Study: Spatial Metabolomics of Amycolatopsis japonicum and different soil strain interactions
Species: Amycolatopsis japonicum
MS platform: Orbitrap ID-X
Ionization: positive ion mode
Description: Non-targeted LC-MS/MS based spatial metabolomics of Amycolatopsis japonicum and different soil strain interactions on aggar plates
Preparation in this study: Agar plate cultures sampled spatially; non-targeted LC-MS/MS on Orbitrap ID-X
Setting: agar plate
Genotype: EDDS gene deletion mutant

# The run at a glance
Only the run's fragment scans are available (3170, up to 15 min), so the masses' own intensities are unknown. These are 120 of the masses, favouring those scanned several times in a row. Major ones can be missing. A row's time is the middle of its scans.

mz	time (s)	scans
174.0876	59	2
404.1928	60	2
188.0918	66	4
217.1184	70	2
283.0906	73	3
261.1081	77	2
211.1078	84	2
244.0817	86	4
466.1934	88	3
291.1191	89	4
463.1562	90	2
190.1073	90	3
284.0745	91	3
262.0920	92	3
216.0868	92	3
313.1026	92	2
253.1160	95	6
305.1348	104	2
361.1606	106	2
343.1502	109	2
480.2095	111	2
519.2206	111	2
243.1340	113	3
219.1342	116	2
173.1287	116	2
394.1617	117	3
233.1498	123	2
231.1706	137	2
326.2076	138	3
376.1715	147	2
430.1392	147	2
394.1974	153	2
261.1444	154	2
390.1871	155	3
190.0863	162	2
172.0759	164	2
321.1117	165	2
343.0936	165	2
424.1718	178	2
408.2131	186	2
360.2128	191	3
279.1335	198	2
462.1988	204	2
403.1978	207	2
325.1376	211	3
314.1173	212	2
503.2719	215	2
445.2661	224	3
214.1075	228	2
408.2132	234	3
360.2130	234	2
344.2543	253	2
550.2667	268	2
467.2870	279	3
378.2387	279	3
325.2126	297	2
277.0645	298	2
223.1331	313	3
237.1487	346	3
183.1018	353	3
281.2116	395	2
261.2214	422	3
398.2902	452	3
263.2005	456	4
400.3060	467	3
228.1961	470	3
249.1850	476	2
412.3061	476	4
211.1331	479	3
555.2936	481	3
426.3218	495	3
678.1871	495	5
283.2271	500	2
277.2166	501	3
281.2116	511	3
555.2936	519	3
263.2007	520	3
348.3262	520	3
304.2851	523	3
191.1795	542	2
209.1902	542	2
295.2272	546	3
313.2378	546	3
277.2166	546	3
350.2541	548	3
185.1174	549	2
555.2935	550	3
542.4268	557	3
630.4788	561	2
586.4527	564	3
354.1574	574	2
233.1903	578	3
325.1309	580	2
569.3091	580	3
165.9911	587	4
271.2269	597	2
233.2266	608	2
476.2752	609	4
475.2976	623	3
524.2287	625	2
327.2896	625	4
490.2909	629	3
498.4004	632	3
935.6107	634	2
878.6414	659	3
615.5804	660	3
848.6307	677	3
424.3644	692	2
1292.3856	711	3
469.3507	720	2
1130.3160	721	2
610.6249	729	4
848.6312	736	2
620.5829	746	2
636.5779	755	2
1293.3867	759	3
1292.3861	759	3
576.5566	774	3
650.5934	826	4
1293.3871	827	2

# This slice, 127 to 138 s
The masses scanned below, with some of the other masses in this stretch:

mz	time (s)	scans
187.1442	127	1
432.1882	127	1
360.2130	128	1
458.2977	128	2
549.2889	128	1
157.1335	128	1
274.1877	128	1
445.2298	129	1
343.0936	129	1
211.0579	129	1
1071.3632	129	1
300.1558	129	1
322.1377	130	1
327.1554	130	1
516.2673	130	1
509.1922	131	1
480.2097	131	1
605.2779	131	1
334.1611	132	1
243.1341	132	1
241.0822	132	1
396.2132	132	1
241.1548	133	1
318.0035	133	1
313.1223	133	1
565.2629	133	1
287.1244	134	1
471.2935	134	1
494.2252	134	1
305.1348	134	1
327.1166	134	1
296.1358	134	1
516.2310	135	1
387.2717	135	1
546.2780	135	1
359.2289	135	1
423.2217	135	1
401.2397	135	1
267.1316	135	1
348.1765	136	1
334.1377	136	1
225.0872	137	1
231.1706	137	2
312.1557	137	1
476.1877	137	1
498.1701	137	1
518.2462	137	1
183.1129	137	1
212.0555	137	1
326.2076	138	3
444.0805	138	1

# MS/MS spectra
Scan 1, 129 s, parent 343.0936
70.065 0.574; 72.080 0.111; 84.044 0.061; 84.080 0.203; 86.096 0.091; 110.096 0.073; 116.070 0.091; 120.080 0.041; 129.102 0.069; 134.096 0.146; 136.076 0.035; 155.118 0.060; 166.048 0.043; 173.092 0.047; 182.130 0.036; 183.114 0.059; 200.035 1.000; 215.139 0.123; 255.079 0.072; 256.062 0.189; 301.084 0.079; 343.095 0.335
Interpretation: Ion formula probably C12H20N2NaO6S+. Another ion of the same compound would help confirm this. Estimated probability 0.74.

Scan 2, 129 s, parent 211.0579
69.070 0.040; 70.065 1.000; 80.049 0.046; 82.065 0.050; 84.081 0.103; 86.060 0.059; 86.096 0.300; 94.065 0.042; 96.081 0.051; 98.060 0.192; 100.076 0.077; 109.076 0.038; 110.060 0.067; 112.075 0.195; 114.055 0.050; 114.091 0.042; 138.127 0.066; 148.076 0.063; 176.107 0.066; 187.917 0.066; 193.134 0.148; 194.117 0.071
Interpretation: No confident formula. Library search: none.

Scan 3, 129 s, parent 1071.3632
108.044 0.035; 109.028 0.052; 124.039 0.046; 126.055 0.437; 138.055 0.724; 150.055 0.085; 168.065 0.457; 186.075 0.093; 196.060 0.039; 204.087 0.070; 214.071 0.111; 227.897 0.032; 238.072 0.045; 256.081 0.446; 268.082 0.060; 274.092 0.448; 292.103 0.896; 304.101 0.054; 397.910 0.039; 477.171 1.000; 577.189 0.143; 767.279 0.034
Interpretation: Low-mass fragments fit 168.065 C8H10NO3+, 138.055 C7H8NO2+, 126.055 C6H8NO2+, 109.028 C6H5O2+. No confident formula. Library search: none.

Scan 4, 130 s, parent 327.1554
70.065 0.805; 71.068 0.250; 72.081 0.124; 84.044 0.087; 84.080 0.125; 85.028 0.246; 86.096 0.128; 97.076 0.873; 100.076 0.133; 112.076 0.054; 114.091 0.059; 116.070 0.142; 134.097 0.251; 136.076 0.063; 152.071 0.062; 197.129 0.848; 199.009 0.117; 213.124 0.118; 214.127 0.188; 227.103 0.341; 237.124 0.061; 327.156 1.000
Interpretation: Ion formula probably C15H23N2O6+. Estimated probability 0.89.

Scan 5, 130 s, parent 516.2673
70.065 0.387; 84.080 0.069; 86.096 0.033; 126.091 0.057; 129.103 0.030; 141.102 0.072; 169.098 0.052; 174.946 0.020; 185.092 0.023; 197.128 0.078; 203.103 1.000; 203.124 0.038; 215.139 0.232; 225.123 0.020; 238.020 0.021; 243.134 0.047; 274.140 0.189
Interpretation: Low-mass fragments fit 141.102 C7H13N2O+, 126.091 C7H12NO+, 84.080 C5H10N+, 70.065 C4H8N+. Commonly read as 70.065 (proline immonium), though other structures fit. No confident formula. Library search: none.

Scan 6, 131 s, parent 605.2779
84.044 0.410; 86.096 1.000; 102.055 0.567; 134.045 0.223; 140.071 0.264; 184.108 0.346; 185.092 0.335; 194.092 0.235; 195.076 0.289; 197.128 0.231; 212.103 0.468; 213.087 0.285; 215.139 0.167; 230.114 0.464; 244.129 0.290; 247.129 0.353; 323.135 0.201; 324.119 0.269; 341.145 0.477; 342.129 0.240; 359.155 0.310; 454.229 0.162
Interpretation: Ion formula probably C24H41N6O12+. This spectrum alone may not be enough to confirm it. Estimated probability 0.59.

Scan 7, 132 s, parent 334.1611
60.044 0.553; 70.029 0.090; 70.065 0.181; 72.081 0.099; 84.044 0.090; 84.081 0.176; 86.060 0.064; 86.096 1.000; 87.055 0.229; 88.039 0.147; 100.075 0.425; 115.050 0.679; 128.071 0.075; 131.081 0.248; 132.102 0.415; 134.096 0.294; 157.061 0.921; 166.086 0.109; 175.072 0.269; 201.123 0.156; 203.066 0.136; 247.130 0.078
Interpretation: Losses from the precursor: C8H13NO5 to 131.081. [M+H]+ of C13H23N3O7; a weak lead is Ser-Asp-Leu, CC(C)CC(NC(=O)C(CC(=O)O)NC(=O)C(N)CO)C(=O)O or something close to it. Estimated probability 0.51.
Candidates for C13H23N3O7 [M+H]+, with the chance of each:
Ser-Asp-Leu, CC(C)CC(NC(=O)C(CC(=O)O)NC(=O)C(N)CO)C(=O)O, p=23%
Ser-Asp-Ile, CCC(C)C(NC(=O)C(CC(=O)O)NC(=O)C(N)CO)C(=O)O, p=8%
something else, p=69%

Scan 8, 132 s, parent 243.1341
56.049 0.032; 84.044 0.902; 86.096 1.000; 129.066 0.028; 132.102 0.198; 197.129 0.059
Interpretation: Fragment formulas: 197.129 C10H17N2O2+, 132.102 C6H14NO2+, 86.096 C5H12N+, 84.044 C4H6NO+. Composition C11H19N2O4+; not identified further. Estimated probability 1.00.

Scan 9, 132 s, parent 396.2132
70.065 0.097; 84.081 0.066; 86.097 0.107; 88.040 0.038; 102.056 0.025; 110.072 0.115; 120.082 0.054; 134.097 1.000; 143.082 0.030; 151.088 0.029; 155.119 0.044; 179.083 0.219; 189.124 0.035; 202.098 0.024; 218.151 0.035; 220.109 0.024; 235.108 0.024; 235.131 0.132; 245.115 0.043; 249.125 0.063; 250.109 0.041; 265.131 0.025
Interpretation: Ion formula probably C19H30N3O6+. Estimated probability 0.61.

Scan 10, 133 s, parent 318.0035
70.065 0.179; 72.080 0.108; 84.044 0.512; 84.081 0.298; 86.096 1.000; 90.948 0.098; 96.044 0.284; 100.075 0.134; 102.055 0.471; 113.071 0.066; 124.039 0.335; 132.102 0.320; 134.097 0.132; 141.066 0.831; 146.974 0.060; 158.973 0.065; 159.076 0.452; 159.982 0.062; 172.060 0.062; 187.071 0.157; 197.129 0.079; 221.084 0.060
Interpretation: Low-mass fragments fit 124.039 C6H6NO2+, 102.055 C4H8NO2+, 86.096 C5H12N+, 84.081 C5H10N+, 84.044 C4H6NO+. Commonly read as 86.096 (leucine or isoleucine immonium), 84.081 (lysine or pipecolate immonium), 84.044 (glutamate or glutamine fragment), though other structures fit. No confident formula. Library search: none.

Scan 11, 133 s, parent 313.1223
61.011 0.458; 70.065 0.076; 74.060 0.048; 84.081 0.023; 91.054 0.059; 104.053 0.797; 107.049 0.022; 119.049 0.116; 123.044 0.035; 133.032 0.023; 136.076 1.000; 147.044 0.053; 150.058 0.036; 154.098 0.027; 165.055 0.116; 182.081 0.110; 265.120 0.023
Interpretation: Assigned ions: 136.076 C8H10NO+, 119.049 C8H7O+, 104.053 C4H10NS+, 61.011 C2H5S+. [M+H]+ of C14H20N2O4S; probably Methionyl-tyrosine, CSCCC(N)C(=O)NC(Cc1ccc(O)cc1)C(=O)O or a near isomer. Estimated probability 0.73.

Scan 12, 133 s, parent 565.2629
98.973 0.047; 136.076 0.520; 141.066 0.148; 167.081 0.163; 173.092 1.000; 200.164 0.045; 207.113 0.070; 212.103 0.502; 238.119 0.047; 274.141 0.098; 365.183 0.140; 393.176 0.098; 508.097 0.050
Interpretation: Low-mass fragments fit 173.092 C7H13N2O3+, 167.081 C8H11N2O2+, 141.066 C6H9N2O2+, 136.076 C8H10NO+. Commonly read as 136.076 (tyrosine immonium), though other structures fit. No confident formula. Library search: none.

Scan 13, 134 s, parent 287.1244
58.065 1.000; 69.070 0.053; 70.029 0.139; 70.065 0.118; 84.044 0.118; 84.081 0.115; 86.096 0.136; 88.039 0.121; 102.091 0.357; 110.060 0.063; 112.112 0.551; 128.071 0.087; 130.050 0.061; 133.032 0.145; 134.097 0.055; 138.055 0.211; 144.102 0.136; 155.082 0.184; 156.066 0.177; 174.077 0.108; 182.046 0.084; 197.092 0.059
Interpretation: Losses from the precursor: C5H8O4 to 155.082, C8H13NO5 to 84.044. Ion formula probably C12H19N2O6+. Another ion of the same compound would help confirm this. Estimated probability 0.75.

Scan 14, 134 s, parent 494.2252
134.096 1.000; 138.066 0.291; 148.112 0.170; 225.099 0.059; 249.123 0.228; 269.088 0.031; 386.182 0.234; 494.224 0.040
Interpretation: Low-mass fragments fit 148.112 C10H14N+, 138.066 C6H8N3O+, 134.096 C9H12N+. Candidate ion formulas, none certain: C22H32N5O8+, score 0.26. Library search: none.

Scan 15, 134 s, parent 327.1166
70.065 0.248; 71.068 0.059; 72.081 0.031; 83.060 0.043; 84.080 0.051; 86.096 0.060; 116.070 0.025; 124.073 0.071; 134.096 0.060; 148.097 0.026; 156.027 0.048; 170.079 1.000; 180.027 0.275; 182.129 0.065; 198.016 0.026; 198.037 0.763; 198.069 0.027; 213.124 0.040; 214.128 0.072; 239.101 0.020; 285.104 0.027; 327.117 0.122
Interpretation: C12H20N2NaO7+; most likely C12H20N2O7 as [M+Na]+. No structure assigned. Another ion of the same compound would help confirm this. Estimated probability 0.87.

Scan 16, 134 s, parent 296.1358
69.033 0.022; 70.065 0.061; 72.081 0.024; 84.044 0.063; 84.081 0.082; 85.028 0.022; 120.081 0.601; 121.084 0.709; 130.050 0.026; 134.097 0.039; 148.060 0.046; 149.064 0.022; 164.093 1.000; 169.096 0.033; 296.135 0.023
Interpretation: Losses from the precursor: C5H8O4 to 164.093. C12H18N5O4+; most likely C12H17N5O4 as [M+H]+. No structure assigned. Estimated probability 0.93.
Candidates for C12H17N5O4 [M+H]+, with the chance of each:
N6,N6-Dimethyladenosine, CN(C)c1ncnc2c1ncn2C1OC(CO)C(O)C1O, p=16%
n6-ethyladenosine, CCNc1ncnc2c1ncn2C1OC(CO)C(O)C1O, p=3%
something else, p=81%

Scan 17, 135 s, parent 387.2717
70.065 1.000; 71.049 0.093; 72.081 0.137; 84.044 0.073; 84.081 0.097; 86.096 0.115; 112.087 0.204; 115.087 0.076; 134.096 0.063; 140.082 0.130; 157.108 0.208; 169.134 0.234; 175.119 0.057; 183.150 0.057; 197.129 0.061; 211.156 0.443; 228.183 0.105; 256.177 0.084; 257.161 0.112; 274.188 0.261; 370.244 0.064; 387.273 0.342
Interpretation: [M+H]+ of C17H34N6O4; a weak lead is Arg-Val-Ile, CCC(C)C(NC(=O)C(NC(=O)C(N)CCCN=C(N)N)C(C)C)C(=O)O or something close to it. Estimated probability 0.50.
Candidates for C17H34N6O4 [M+H]+, with the chance of each:
Arg-Val-Ile, CCC(C)C(NC(=O)C(NC(=O)C(N)CCCN=C(N)N)C(C)C)C(=O)O, p=17%
Arg-Val-Leu, CC(C)CC(NC(=O)C(NC(=O)C(N)CCCN=C(N)N)C(C)C)C(=O)O, p=5%
something else, p=78%

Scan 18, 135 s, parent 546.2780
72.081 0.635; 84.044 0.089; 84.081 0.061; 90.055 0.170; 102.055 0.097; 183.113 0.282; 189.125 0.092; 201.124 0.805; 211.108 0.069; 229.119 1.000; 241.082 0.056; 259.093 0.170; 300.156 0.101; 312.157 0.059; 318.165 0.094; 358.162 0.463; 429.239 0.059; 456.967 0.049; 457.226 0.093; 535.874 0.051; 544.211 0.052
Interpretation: Assigned product ions: 229.119 C10H17N2O4+, 201.124 C9H17N2O3+. C23H40N5O10+; most likely C23H39N5O10 as [M+H]+. No structure assigned. Estimated probability 0.99.

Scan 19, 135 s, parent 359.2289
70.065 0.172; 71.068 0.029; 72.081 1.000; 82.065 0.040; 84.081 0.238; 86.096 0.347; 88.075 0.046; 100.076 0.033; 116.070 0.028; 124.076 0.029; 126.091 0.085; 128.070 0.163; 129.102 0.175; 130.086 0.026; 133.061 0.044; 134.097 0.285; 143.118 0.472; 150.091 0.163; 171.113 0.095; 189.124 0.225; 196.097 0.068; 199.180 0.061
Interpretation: Peaks explained: 143.118 C7H15N2O+, 134.097 C9H12N+, 86.096 C5H12N+, 72.081 C4H10N+. C16H31N4O5+; most likely C16H30N4O5 as [M+H]+. No structure assigned. Estimated probability 0.94.
Candidates for C16H30N4O5 [M+H]+, with the chance of each:
CCC(C)C(N)C(=O)NCC(=O)NC(C(=O)NC(C)C(=O)O)C(C)C (in silico), p=15%
CC(C)CC(N)C(=O)NCC(=O)NC(C(=O)NC(C)C(=O)O)C(C)C (in silico), p=3%
something else, p=82%

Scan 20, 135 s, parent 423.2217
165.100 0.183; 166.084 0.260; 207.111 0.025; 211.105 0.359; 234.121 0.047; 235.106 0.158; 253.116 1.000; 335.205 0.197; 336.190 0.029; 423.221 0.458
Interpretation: Assigned product ions: 253.116 C10H18N2NaO4+, 211.105 C8H16N2NaO3+. C18H32N4NaO6+; most likely C18H32N4O6 as [M+Na]+. No structure assigned. Estimated probability 1.00.
Candidates for C18H32N4O6 [M+Na]+, with the chance of each:
CC(=O)NCCCCC(NC(=O)C(CCCCNC(C)=O)NC(C)=O)C(=O)O, p=45%
something else, p=55%

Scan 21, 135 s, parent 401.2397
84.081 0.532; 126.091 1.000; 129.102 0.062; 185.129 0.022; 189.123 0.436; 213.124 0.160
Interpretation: Elutes with scan 20, and together they fit one molecule, C18H32N4O6, as [M+Na]+ there and [M+H]+ here. So this ion is probably C18H33N4O6+.
Candidates for C18H32N4O6 [M+H]+, with the chance of each:
CC(=O)NCCCCC(NC(=O)C(CCCCNC(C)=O)NC(C)=O)C(=O)O, p=43%
something else, p=57%

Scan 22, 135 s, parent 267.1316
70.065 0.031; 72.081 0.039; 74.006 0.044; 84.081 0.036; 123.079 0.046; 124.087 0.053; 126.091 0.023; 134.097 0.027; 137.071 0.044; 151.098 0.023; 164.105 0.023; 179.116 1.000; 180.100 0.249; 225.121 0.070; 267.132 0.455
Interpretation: C11H20N2NaO4+; most likely C11H20N2O4 as [M+Na]+. No structure assigned. Estimated probability 0.98.
Candidates for C11H20N2O4 [M+Na]+, with the chance of each:
CC(=O)NCCCCCC(NC(C)=O)C(=O)O (in silico), p=8%
CC(=O)NC(CCCCN(C)C(C)=O)C(=O)O (in silico), p=7%
something else, p=85%

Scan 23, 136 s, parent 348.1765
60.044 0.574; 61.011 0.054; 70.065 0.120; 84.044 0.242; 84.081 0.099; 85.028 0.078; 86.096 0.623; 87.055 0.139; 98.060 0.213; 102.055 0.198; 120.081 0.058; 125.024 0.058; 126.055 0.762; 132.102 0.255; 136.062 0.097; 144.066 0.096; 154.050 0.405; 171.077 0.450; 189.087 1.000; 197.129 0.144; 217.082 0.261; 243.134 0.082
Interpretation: C14H26N3O7+; most likely C14H25N3O7 as [M+H]+. No structure assigned. Estimated probability 0.97. Class: Carboxylic acids and derivatives.
Candidates for C14H25N3O7 [M+H]+, with the chance of each:
Ser-Glu-Leu, CC(C)CC(NC(=O)C(CCC(=O)O)NC(=O)C(N)CO)C(=O)O, p=24%
Ser-Glu-Ile, CCC(C)C(NC(=O)C(CCC(=O)O)NC(=O)C(N)CO)C(=O)O, p=7%
something else, p=69%

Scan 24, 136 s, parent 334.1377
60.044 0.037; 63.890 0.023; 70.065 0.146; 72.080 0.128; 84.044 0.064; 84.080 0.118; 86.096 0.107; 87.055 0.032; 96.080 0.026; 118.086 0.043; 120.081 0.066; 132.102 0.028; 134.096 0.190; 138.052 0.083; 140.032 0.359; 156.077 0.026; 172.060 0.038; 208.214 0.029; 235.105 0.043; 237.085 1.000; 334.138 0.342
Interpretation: C14H21N3NaO5+; most likely C14H21N3O5 as [M+Na]+. No structure assigned. Estimated probability 0.98.
Candidates for C14H21N3O5 [M+Na]+, with the chance of each:
CC(=O)NCC(=O)N1CCCC1C(=O)N1CCCC1C(=O)O (in silico), p=15%
CC(NC=O)C(=O)N1CCCC1C(=O)N1CCCC1C(=O)O (in silico), p=4%
something else, p=81%

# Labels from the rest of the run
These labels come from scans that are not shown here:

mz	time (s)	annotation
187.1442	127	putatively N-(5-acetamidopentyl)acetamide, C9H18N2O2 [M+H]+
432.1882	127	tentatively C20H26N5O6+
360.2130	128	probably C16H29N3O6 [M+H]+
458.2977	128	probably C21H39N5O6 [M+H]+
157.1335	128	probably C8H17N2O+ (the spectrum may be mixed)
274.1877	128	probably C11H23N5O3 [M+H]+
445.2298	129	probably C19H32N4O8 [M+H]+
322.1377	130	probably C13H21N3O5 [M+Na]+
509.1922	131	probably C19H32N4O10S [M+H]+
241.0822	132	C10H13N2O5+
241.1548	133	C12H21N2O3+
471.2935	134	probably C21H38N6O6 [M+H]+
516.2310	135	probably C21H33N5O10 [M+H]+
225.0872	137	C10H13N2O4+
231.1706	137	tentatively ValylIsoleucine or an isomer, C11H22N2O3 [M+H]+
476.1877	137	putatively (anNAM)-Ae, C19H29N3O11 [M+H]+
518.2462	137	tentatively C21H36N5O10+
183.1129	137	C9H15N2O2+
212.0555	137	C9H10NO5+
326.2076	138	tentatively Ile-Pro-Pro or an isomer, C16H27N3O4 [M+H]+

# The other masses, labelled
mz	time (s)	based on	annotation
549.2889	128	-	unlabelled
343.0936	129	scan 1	tentatively C12H20N2NaO6S+
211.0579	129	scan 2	unlabelled
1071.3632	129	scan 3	unlabelled
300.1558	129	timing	probably [M+H]+ of the molecule that gives 322.1377 (C13H21N3O5)
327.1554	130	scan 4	tentatively C15H23N2O6+
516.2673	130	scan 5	unlabelled
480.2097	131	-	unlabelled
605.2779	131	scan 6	tentatively C24H41N6O12+
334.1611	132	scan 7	tentatively Ser-Asp-Leu or an isomer, C13H23N3O7 [M+H]+
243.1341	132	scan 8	C11H19N2O4+
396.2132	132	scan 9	tentatively C19H30N3O6+
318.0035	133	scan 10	unlabelled
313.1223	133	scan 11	likely Methionyl-tyrosine or an isomer, C14H20N2O4S [M+H]+
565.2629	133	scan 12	unlabelled
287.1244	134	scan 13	tentatively C12H19N2O6+
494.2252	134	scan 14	unlabelled
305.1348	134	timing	probably [M+H]+ of the molecule that gives 327.1166 (C12H20N2O7)
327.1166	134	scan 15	probably C12H20N2O7 [M+Na]+
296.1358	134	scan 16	probably C12H17N5O4 [M+H]+
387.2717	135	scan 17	tentatively Arg-Val-Ile or an isomer, C17H34N6O4 [M+H]+
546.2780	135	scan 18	probably C23H39N5O10 [M+H]+
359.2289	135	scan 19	probably C16H30N4O5 [M+H]+
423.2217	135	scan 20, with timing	probably [M+Na]+ of the molecule that gives 401.2397 (C18H32N4O6)
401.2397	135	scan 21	probably C18H32N4O6 [M+H]+
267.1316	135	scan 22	probably C11H20N2O4 [M+Na]+
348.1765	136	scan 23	probably C14H25N3O7 [M+H]+
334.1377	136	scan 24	probably C14H21N3O5 [M+Na]+
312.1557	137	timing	probably [M+H]+ of the molecule that gives 334.1377 (C14H21N3O5)
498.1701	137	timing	probably [M+Na]+ of the molecule that gives 476.1877 (putatively (anNAM)-Ae)
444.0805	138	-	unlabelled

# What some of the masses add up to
- At 130 s, 2 masses probably come from one molecule, C13H21N3O5: 322.1377 [M+Na]+ and 300.1558 [M+H]+.
- At 134 s, 2 masses probably come from one molecule, C12H20N2O7: 327.1166 [M+Na]+ and 305.1348 [M+H]+.
- At 135 s, 2 masses probably come from one molecule, C18H32N4O6: 401.2397 [M+H]+ and 423.2217 [M+Na]+.
- At 136 s, 2 masses probably come from one molecule, C14H21N3O5: 334.1377 [M+Na]+ and 312.1557 [M+H]+.
- At 137 s, 2 masses probably come from one molecule, putatively (anNAM)-Ae (C19H29N3O11): 476.1877 [M+H]+ and 498.1701 [M+Na]+.